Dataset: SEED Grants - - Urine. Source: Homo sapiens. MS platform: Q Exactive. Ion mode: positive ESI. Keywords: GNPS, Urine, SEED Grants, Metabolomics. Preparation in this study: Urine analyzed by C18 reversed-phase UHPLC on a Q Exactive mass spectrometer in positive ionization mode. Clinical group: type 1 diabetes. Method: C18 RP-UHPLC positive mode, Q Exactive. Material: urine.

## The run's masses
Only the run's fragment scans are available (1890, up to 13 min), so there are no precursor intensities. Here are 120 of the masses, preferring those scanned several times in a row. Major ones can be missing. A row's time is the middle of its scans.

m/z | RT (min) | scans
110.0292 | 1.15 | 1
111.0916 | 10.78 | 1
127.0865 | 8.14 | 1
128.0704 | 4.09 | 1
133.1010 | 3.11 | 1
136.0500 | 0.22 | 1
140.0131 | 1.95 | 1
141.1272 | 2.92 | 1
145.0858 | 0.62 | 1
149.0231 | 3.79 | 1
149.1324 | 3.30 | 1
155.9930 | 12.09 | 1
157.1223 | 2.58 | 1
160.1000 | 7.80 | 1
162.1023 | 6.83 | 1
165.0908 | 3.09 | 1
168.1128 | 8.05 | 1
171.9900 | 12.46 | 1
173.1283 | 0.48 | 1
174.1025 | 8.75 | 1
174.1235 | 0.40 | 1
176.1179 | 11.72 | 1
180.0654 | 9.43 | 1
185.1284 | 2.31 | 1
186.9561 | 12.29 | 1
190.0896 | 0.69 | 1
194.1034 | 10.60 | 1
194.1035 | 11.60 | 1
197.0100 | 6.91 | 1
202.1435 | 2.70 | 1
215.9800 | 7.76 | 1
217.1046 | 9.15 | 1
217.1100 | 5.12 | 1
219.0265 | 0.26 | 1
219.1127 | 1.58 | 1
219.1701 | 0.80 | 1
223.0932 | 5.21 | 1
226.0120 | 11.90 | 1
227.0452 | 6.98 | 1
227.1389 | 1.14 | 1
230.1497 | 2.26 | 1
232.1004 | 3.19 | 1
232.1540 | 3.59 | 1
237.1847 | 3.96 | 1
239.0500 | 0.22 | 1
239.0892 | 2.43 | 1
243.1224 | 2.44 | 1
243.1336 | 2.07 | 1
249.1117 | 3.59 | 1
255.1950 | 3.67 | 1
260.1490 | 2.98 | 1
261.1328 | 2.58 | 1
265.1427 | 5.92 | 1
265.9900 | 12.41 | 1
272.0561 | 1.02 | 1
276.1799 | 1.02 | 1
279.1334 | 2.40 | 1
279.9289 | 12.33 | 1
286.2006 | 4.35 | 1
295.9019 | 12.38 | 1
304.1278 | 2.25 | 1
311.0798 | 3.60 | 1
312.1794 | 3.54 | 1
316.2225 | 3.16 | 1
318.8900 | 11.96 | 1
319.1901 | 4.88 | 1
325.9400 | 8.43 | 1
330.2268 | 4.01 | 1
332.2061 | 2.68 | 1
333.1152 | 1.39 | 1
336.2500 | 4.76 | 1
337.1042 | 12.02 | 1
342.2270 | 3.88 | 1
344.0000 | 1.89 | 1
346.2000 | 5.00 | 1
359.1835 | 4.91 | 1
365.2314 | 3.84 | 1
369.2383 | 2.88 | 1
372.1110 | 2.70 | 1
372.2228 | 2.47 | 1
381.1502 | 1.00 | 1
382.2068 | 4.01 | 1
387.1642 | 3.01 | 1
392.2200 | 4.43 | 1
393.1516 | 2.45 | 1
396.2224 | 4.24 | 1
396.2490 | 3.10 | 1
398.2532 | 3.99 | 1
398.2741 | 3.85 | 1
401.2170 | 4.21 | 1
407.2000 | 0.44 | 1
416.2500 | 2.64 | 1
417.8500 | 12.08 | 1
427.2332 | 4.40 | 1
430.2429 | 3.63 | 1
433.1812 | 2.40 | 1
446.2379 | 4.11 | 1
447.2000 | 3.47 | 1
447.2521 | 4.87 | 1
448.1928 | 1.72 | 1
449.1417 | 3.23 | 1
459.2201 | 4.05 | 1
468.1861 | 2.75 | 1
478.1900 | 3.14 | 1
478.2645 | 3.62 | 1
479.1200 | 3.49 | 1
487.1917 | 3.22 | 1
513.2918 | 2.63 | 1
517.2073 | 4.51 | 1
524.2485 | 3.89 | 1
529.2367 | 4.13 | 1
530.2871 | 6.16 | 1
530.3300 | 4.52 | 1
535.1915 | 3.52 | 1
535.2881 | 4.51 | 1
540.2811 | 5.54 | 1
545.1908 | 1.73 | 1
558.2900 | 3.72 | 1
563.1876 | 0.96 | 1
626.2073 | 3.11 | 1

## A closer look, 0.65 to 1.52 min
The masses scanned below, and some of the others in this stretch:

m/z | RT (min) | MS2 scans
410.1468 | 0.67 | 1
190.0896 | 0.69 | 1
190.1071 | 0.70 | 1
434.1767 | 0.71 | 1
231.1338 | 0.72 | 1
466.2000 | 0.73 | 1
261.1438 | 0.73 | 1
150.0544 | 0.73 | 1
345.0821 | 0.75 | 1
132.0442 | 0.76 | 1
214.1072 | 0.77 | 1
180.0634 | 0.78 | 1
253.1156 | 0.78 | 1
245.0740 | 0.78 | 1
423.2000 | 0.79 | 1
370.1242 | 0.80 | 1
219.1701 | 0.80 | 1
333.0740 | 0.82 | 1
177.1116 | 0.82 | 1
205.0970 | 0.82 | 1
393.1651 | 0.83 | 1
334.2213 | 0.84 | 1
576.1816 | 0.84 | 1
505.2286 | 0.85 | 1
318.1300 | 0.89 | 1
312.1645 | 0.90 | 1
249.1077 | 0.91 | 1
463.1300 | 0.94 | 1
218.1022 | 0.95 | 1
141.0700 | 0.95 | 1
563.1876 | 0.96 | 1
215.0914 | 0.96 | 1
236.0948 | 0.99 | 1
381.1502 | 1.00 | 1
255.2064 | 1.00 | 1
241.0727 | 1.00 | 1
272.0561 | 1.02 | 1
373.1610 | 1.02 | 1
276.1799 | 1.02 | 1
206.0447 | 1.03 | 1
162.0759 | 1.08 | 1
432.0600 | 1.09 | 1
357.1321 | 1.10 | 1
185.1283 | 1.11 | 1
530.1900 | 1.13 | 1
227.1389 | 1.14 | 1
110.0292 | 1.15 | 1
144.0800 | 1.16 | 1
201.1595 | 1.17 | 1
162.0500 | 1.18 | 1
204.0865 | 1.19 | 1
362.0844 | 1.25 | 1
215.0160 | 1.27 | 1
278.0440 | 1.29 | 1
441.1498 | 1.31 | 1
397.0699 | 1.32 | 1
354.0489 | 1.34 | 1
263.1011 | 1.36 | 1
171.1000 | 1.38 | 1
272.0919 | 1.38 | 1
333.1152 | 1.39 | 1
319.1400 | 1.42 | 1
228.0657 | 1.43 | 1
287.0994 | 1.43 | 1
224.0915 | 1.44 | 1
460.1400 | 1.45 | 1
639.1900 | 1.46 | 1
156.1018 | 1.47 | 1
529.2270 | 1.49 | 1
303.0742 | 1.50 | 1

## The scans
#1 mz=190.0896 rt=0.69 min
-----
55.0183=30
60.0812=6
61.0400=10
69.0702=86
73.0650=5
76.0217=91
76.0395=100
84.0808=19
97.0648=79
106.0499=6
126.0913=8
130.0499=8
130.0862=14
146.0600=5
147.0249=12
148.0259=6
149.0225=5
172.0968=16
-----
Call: Best ion formula, uncertain: C8H16NO2S+.
Peaks:
  m/z 55.0183 C3H3O+
  m/z 60.0812 C3H10N+
  m/z 69.0702 C5H9+
  m/z 73.0650 C4H9O+
  m/z 76.0217 C2H6NS+
  m/z 76.0395 C2H6NO2+
  m/z 84.0808 C5H10N+
  m/z 97.0648 C6H9O+ (loss of C2H7NOS)
  m/z 126.0913 C7H12NO+ (loss of CH4OS)
  m/z 130.0862 C6H12NO2+ (loss of C2H4S)

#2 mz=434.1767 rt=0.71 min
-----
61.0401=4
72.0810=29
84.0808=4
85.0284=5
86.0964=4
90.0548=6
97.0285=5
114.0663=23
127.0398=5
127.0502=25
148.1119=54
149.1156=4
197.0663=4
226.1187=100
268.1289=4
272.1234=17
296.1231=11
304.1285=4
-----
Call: Neutral losses: C6H10O5 to 272.1234. Tentative formulas, best first: C17H28N3O10+ 0.79. If right, neutral C17H27N3O10, [M+H]+. Assuming C17H28N3O10+: assigned product ions: 304.1285 C15H18N3O4+, 296.1231 C13H18N3O5+, 272.1234 C11H18N3O5+, 226.1187 C10H16N3O3+, 197.0663 C6H13O7+, 148.1119 C10H14N+, 127.0502 C5H7N2O2+, 127.0398 C6H7O3+, 114.0663 C4H8N3O+, 97.0285 C5H5O2+, 90.0548 C3H8NO2+, 86.0964 C5H12N+, 85.0284 C4H5O2+, 84.0808 C5H10N+, 72.0810 C4H10N+.

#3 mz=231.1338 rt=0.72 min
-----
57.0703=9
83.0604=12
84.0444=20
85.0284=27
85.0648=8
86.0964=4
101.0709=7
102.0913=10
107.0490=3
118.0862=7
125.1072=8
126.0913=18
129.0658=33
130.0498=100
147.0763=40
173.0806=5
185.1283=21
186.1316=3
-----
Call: Ion C10H19N2O4+, likely [M+H]+ of C10H18N2O4; structure open. Class: Carboxylic acids and derivatives.
Peaks:
  m/z 57.0703 C4H9+
  m/z 83.0604 C4H7N2+
  m/z 84.0444 C4H6NO+
  m/z 85.0284 C4H5O2+
  m/z 85.0648 C5H9O+
  m/z 86.0964 C5H12N+
  m/z 101.0709 C4H9N2O+
  m/z 102.0913 C5H12NO+
  m/z 118.0862 C5H12NO2+
  m/z 125.1072 C7H13N2+
  m/z 126.0913 C7H12NO+
  m/z 129.0658 C5H9N2O2+
  m/z 130.0498 C5H8NO3+
  m/z 147.0763 C5H11N2O3+ (loss of C5H8O)
  m/z 173.0806 C8H13O4+ (loss of C2H6N2)
  m/z 185.1283 C9H17N2O2+ (loss of CH2O2)
Ranked candidates for C10H18N2O4 [M+H]+:
  valerylglutamine, CCCCC(=O)NC(CCC(N)=O)C(=O)O, p=0.21
  isovalerylglutamine, CC(C)CC(=O)NC(CCC(N)=O)C(=O)O, p=0.06
  none of these, p=0.73

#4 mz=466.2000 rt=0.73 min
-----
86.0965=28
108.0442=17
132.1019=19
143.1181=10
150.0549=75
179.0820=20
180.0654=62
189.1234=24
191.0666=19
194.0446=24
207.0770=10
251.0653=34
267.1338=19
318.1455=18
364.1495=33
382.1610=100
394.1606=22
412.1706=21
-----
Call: Ion C18H32N3O11+, likely [M+H]+ of C18H31N3O11; structure open.
Peaks:
  m/z 86.0965 C5H12N+
  m/z 108.0442 C6H6NO+
  m/z 132.1019 C6H14NO2+
  m/z 143.1181 C7H15N2O+
  m/z 150.0549 C8H8NO2+
  m/z 179.0820 C9H11N2O2+
  m/z 180.0654 C9H10NO3+
  m/z 189.1234 C8H17N2O3+
  m/z 191.0666 C6H11N2O5+
  m/z 194.0446 C9H8NO4+
  m/z 207.0770 C10H11N2O3+
  m/z 251.0653 C11H11N2O5+
  m/z 267.1338 C13H19N2O4+
  m/z 318.1455 C16H20N3O4+
  m/z 364.1495 C17H22N3O6+
  m/z 382.1610 C17H24N3O7+
  m/z 394.1606 C18H24N3O7+
  m/z 412.1706 C18H26N3O8+ (loss of 3 H2O)

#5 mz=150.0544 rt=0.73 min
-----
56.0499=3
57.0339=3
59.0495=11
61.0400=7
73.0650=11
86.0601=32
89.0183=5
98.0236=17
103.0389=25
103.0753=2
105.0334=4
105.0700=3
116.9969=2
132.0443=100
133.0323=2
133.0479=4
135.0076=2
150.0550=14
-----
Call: Ion C8H8NO2+, likely [M+H]+ of C8H7NO2; structure open.
Peaks:
  m/z 98.0236 C4H4NO2+ (loss of C4H4)
  m/z 105.0334 C7H5O+ (loss of CH3NO)
  m/z 132.0443 C8H6NO+ (loss of H2O)
  m/z 150.0550 C8H8NO2+ (precursor)
Ranked candidates for C8H7NO2 [M+H]+:
  3H-indole-2,3-diol, OC1=Nc2ccccc2C1O, p=0.22
  none of these, p=0.78

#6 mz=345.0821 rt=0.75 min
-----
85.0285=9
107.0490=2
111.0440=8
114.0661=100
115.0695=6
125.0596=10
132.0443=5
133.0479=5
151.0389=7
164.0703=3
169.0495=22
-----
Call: Neutral losses: C6H8O6 to 169.0495. By mass alone: 125.0596 C7H9O2+, 114.0661 C4H8N3O+, 111.0440 C6H7O2+, 85.0285 C4H5O2+. Tentative formulas, best first: C15H13N4O6+ 0.39.

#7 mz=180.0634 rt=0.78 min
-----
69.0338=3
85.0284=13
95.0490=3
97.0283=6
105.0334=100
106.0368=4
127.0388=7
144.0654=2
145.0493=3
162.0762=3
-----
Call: Best ion formula, uncertain: C7H11NNaO3+. This ion alone may not settle the call.
Peaks:
  m/z 85.0284 C4H5O2+ (loss of C3H6NNaO)
  m/z 97.0283 C5H5O2+ (loss of C2H6NNaO)
  m/z 105.0334 C7H5O+
  m/z 127.0388 C6H7O3+ (loss of CH4NNa)

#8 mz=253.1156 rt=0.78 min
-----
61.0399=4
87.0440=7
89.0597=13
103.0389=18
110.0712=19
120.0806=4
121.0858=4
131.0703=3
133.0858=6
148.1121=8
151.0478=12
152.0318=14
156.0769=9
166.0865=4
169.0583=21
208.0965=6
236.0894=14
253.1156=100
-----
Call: Comes out with scan 3, and the two masses fit one molecule, C10H18N2O4, as [M+H]+ there and [M+Na]+ here. [M+Na]+ of C10H18N2O4; probably valerylglutamine, CCCCC(=O)NC(CCC(N)=O)C(=O)O or a near isomer.
Peaks:
  m/z 87.0440 C4H7O2+
  m/z 89.0597 C4H9O2+
  m/z 103.0389 C4H7O3+
  m/z 120.0806 C8H10N+
  m/z 121.0858 C5H13O3+
  m/z 131.0703 C6H11O3+
  m/z 133.0858 C6H13O3+
  m/z 151.0478 C5H8N2NaO2+
  m/z 152.0318 C5H7NNaO3+
  m/z 166.0865 C9H12NO2+
  m/z 169.0583 C5H10N2NaO3+ (loss of C5H8O)
  m/z 236.0894 C10H15NNaO4+ (loss of NH3)
  m/z 253.1156 C10H18N2NaO4+ (precursor)
Ranked candidates for C10H18N2O4 [M+Na]+:
  valerylglutamine, CCCCC(=O)NC(CCC(N)=O)C(=O)O, p=0.27
  isovalerylglutamine, CC(C)CC(=O)NC(CCC(N)=O)C(=O)O, p=0.11
  none of these, p=0.62

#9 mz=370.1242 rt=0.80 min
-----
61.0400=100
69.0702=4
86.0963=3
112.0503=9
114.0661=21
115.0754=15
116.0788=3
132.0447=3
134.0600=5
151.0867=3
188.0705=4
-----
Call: Tentative formulas, best first: C15H20N3O8+ 0.66. If right, neutral C15H19N3O8, [M+H]+. Assuming C15H20N3O8+: fragments: 134.0600 C8H8NO+, 115.0754 C6H11O2+, 114.0661 C4H8N3O+, 112.0503 C4H6N3O+, 69.0702 C5H9+.

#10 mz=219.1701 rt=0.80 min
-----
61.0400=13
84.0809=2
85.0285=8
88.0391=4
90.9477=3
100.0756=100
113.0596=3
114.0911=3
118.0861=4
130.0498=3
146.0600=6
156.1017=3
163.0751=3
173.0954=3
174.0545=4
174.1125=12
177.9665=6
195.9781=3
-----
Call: Ion C10H23N2O3+, likely [M+H]+ of C10H22N2O3; structure open.
Peaks:
  m/z 85.0285 C4H5O2+
  m/z 100.0756 C5H10NO+
  m/z 174.1125 C8H16NO3+ (loss of C2H7N)

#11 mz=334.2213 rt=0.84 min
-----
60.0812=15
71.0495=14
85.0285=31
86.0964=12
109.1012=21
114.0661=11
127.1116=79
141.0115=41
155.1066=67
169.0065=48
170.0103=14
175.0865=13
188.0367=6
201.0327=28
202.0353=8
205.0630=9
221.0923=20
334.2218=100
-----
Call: By mass alone: 155.1066 C9H15O2+, 127.1116 C8H15O+, 114.0661 C4H8N3O+, 109.1012 C8H13+, 86.0964 C5H12N+, 85.0285 C4H5O2+, 71.0495 C4H7O+, 60.0812 C3H10N+. Possible markers: 86.0964 (leucine or isoleucine immonium), 85.0285 (the acylcarnitine marker).

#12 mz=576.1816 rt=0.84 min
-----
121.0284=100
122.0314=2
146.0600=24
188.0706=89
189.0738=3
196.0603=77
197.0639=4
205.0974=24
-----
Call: Tentative formulas, best first: C26H30N3O12+ 0.33.

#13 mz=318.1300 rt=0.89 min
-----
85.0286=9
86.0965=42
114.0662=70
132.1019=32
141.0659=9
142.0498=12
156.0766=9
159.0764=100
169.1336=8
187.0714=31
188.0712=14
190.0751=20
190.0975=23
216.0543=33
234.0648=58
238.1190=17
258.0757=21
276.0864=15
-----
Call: Best ion formula, uncertain: C15H21NNaO5+. This ion alone may not settle the call.

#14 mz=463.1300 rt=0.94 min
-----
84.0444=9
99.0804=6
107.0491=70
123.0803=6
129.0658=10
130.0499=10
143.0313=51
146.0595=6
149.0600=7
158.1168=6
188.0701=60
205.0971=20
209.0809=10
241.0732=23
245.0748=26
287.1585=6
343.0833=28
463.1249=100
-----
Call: By mass alone: 130.0499 C5H8NO3+, 129.0658 C5H9N2O2+, 123.0803 C8H11O+, 107.0491 C7H7O+, 99.0804 C6H11O+, 84.0444 C4H6NO+.

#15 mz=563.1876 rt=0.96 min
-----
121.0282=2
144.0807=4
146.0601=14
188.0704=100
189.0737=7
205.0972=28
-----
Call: Not annotated.

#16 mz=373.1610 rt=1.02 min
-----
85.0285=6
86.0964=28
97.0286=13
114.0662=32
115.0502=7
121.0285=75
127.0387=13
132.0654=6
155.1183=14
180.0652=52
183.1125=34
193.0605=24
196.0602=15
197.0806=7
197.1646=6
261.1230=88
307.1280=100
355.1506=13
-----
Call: Neutral losses: H2O to 355.1506. Tentative formulas, best first: C17H21N6O4+ 0.52; C16H25N2O8+ 0.20. If right, neutral C17H20N6O4, [M+H]+. Assuming C17H21N6O4+: assigned ions: 355.1506 C17H19N6O3+, 261.1230 C14H17N2O3+, 197.0806 C10H13O4+, 196.0602 C9H10NO4+, 193.0605 C9H9N2O3+, 183.1125 C9H15N2O2+, 180.0652 C9H10NO3+, 155.1183 C8H15N2O+, 132.0654 C5H10NO3+, 127.0387 C6H7O3+, 121.0285 C7H5O2+, 115.0502 C4H7N2O2+, 114.0662 C4H8N3O+, 97.0286 C5H5O2+, 86.0964 C5H12N+, 85.0285 C4H5O2+.

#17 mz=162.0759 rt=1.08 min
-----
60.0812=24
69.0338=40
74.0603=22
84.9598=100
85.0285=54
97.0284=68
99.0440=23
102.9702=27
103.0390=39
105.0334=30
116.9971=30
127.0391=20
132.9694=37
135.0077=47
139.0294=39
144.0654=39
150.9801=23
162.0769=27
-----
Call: The ion is C6H12NO4+.
Peaks:
  m/z 60.0812 C3H10N+
  m/z 69.0338 C4H5O+ (loss of C2H7NO3)
  m/z 74.0603 C3H8NO+ (loss of C3H4O3)
  m/z 85.0285 C4H5O2+ (loss of C2H7NO2)
  m/z 97.0284 C5H5O2+
  m/z 99.0440 C5H7O2+ (loss of CH5NO2)
  m/z 103.0390 C4H7O3+ (loss of C2H5NO)
  m/z 127.0391 C6H7O3+ (loss of H2O + NH3)
  m/z 144.0654 C6H10NO3+ (loss of H2O)
  m/z 162.0769 C6H12NO4+ (precursor)

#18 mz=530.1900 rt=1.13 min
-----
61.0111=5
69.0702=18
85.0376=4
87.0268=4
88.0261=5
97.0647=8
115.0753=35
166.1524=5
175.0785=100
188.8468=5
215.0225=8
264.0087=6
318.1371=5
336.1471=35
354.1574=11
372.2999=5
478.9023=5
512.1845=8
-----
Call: Neutral losses: C6H8O6 to 354.1574. By mass alone: 115.0753 C6H11O2+, 97.0647 C6H9O+, 69.0702 C5H9+.

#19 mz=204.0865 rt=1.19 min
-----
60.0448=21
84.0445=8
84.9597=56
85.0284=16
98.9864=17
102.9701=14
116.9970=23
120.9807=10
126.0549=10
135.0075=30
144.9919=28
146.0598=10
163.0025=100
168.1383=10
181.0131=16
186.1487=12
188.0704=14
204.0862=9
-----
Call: Best ion formula, uncertain: C8H14NO5+. Some main peaks are unassigned, so the spectrum may be mixed.

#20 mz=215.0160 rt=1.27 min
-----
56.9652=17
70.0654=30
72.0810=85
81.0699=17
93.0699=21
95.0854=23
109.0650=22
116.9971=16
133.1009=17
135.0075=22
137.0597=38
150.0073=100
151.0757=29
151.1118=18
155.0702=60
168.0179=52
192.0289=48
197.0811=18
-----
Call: Unassigned.

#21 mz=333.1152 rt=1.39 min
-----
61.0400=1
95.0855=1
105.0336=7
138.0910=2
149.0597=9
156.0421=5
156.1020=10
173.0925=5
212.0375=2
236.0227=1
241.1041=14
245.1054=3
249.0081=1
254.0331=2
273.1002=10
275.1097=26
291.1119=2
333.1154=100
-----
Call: Best ion formula, uncertain: C12H22NaO9+.
Peaks:
  m/z 95.0855 C7H11+
  m/z 105.0336 C7H5O+
  m/z 149.0597 C9H9O2+
  m/z 156.0421 C7H8O4+•
  m/z 241.1041 C10H18NaO5+ (loss of C2H4O4)
  m/z 275.1097 C10H20NaO7+ (loss of C2H2O2)
  m/z 333.1154 C12H22NaO9+ (precursor)

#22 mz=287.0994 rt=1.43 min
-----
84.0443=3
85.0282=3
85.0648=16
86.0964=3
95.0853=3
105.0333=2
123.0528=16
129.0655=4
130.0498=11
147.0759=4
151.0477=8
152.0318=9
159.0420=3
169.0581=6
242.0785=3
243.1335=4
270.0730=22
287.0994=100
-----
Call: [M+Na]+ of C13H16N2O4; best candidate, uncertain: Phenylacetylglutamine, NC(=O)CCC(NC(=O)Cc1ccccc1)C(=O)O. Class: Carboxylic acids and derivatives.
Peaks:
  m/z 84.0443 C4H6NO+
  m/z 85.0282 C4H5O2+
  m/z 85.0648 C5H9O+
  m/z 86.0964 C5H12N+
  m/z 95.0853 C7H11+
  m/z 105.0333 C7H5O+
  m/z 123.0528 C4H8N2NaO+
  m/z 129.0655 C5H9N2O2+
  m/z 130.0498 C5H8NO3+
  m/z 147.0759 C5H11N2O3+
  m/z 151.0477 C5H8N2NaO2+
  m/z 152.0318 C5H7NNaO3+
  m/z 159.0420 C8H8NaO2+
  m/z 169.0581 C5H10N2NaO3+
  m/z 242.0785 C12H13NNaO3+ (loss of CH3NO)
  m/z 270.0730 C13H13NNaO4+ (loss of NH3)
  m/z 287.0994 C13H16N2NaO4+ (precursor)
Ranked candidates for C13H16N2O4 [M+Na]+:
  Phenylacetylglutamine, NC(=O)CCC(NC(=O)Cc1ccccc1)C(=O)O, p=0.63
  none of these, p=0.37

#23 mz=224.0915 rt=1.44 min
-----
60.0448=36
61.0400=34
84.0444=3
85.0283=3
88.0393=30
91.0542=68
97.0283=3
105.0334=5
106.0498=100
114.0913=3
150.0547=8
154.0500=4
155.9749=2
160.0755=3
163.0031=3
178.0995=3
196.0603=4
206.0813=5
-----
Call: C11H13NO4, [M+H]+: O=C(Cc1ccccc1)NC(CO)C(=O)O or an isomer (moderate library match).
Peaks:
  m/z 60.0448 C2H6NO+
  m/z 88.0393 C3H6NO2+
  m/z 91.0542 C7H7+
  m/z 106.0498 C3H8NO3+
  m/z 160.0755 C10H10NO+ (loss of CH2O2 + H2O)
  m/z 206.0813 C11H12NO3+ (loss of H2O)

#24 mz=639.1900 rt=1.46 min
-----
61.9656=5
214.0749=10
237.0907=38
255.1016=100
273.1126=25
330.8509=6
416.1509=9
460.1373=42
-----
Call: Tentative formulas, best first: C23H36N4O15P+ 0.09.

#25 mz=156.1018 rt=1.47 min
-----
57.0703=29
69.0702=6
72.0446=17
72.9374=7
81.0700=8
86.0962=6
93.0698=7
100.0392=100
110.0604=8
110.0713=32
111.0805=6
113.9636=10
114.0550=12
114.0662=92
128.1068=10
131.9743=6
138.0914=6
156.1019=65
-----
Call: The ion is C8H14NO2+.
Peaks:
  m/z 57.0703 C4H9+ (loss of C4H5NO2)
  m/z 69.0702 C5H9+ (loss of C3H5NO2)
  m/z 72.0446 C3H6NO+ (loss of C5H8O)
  m/z 81.0700 C6H9+ (loss of C2H5NO2)
  m/z 86.0962 C5H12N+ (loss of C3H2O2)
  m/z 93.0698 C7H9+ (loss of CH5NO2)
  m/z 100.0392 C4H6NO2+ (loss of C4H8)
  m/z 110.0604 C6H8NO+ (loss of C2H6O)
  m/z 111.0805 C7H11O+ (loss of CH3NO)
  m/z 114.0550 C5H8NO2+ (loss of C3H6)
  m/z 128.1068 C7H14NO+ (loss of CO)
  m/z 138.0914 C8H12NO+ (loss of H2O)
  m/z 156.1019 C8H14NO2+ (precursor)

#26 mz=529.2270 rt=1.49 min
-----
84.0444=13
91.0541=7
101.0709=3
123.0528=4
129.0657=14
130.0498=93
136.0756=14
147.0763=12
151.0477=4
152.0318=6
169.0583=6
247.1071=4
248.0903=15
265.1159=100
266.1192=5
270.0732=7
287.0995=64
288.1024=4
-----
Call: Appears at about the same time as scan 22, and the two masses fit one molecule, C13H16N2O4, as [M+Na]+ there and [2M+H]+ here. So this ion is probably C26H33N4O8+.
Peaks:
  m/z 84.0444 C4H6NO+
  m/z 91.0541 C7H7+
  m/z 129.0657 C5H9N2O2+
  m/z 130.0498 C5H8NO3+
  m/z 136.0756 C8H10NO+
  m/z 147.0763 C5H11N2O3+
  m/z 247.1071 C13H15N2O3+
  m/z 248.0903 C11H12N4O3+•
  m/z 287.0995 C10H15N4O6+

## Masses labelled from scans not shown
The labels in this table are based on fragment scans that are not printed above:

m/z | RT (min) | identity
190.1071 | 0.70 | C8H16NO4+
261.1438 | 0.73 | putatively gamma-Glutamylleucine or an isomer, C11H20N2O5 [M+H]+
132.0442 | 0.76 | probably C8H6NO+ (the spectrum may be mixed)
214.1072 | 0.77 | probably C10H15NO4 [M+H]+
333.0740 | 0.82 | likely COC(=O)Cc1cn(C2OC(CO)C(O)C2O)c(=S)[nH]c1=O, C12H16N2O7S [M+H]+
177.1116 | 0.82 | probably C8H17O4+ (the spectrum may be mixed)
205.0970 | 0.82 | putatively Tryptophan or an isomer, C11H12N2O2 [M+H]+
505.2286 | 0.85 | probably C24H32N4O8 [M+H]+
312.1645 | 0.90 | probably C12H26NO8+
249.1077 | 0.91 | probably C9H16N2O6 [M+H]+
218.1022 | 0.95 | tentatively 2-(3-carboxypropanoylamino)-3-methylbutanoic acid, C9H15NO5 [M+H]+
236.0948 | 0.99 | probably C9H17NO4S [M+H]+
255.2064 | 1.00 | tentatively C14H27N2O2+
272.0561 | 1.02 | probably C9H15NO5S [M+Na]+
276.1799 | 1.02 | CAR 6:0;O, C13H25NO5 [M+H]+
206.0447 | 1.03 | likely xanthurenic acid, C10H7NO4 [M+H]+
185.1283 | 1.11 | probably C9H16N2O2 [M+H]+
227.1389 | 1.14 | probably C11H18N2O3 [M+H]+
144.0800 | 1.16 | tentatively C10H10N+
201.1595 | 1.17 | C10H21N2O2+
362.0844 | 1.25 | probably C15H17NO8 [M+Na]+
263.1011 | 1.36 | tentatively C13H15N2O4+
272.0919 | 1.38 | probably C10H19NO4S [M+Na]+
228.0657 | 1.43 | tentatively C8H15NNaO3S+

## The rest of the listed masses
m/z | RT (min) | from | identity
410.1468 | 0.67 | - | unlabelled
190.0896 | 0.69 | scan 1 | tentatively C8H16NO2S+
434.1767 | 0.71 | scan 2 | unlabelled
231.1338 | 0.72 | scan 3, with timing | probably [M+H]+ of the molecule that gives 253.1156 (likely valerylglutamine or an isomer)
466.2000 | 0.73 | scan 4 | probably C18H31N3O11 [M+H]+
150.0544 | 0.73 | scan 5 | probably C8H7NO2 [M+H]+
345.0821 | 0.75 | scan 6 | unlabelled
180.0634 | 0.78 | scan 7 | tentatively C7H11NNaO3+
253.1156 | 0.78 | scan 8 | likely valerylglutamine or an isomer, C10H18N2O4 [M+Na]+
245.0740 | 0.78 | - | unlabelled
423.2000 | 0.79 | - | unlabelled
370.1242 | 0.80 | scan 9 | unlabelled
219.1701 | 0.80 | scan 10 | probably C10H22N2O3 [M+H]+
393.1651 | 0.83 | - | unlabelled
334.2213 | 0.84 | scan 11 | unlabelled
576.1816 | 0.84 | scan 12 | unlabelled
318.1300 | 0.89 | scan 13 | tentatively C15H21NNaO5+
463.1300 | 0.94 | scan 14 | unlabelled
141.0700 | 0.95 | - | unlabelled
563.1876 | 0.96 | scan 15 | unlabelled
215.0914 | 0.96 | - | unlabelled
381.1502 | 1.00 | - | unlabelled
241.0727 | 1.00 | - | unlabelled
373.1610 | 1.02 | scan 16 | unlabelled
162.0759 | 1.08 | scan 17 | C6H12NO4+
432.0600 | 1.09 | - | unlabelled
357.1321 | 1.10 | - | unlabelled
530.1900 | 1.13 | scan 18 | unlabelled
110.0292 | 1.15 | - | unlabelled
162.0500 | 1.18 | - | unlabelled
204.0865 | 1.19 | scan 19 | tentatively C8H14NO5+ (the spectrum may be mixed)
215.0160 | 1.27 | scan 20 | unlabelled
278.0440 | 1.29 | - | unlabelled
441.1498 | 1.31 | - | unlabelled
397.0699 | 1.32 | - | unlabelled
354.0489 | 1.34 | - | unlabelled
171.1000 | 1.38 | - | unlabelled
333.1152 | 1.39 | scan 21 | tentatively C12H22NaO9+
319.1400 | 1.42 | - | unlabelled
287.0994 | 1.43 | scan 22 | tentatively Phenylacetylglutamine, C13H16N2O4 [M+Na]+
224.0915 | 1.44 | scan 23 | tentatively O=C(Cc1ccccc1)NC(CO)C(=O)O or an isomer, C11H13NO4 [M+H]+
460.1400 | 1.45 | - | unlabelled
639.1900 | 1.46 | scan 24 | unlabelled
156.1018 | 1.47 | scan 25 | C8H14NO2+
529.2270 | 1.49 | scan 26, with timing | probably [2M+H]+ of the molecule that gives 287.0994 (tentatively Phenylacetylglutamine)
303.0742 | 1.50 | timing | probably [M+K]+ of the molecule that gives 287.0994 (tentatively Phenylacetylglutamine)

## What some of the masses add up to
- At 0.78 min, 2 masses probably come from one molecule, likely valerylglutamine or an isomer (C10H18N2O4): 253.1156 [M+Na]+ and 231.1338 [M+H]+.
- At 1.43 min, 3 masses probably come from one molecule, tentatively Phenylacetylglutamine (C13H16N2O4): 287.0994 [M+Na]+, 303.0742 [M+K]+ and 529.2270 [2M+H]+.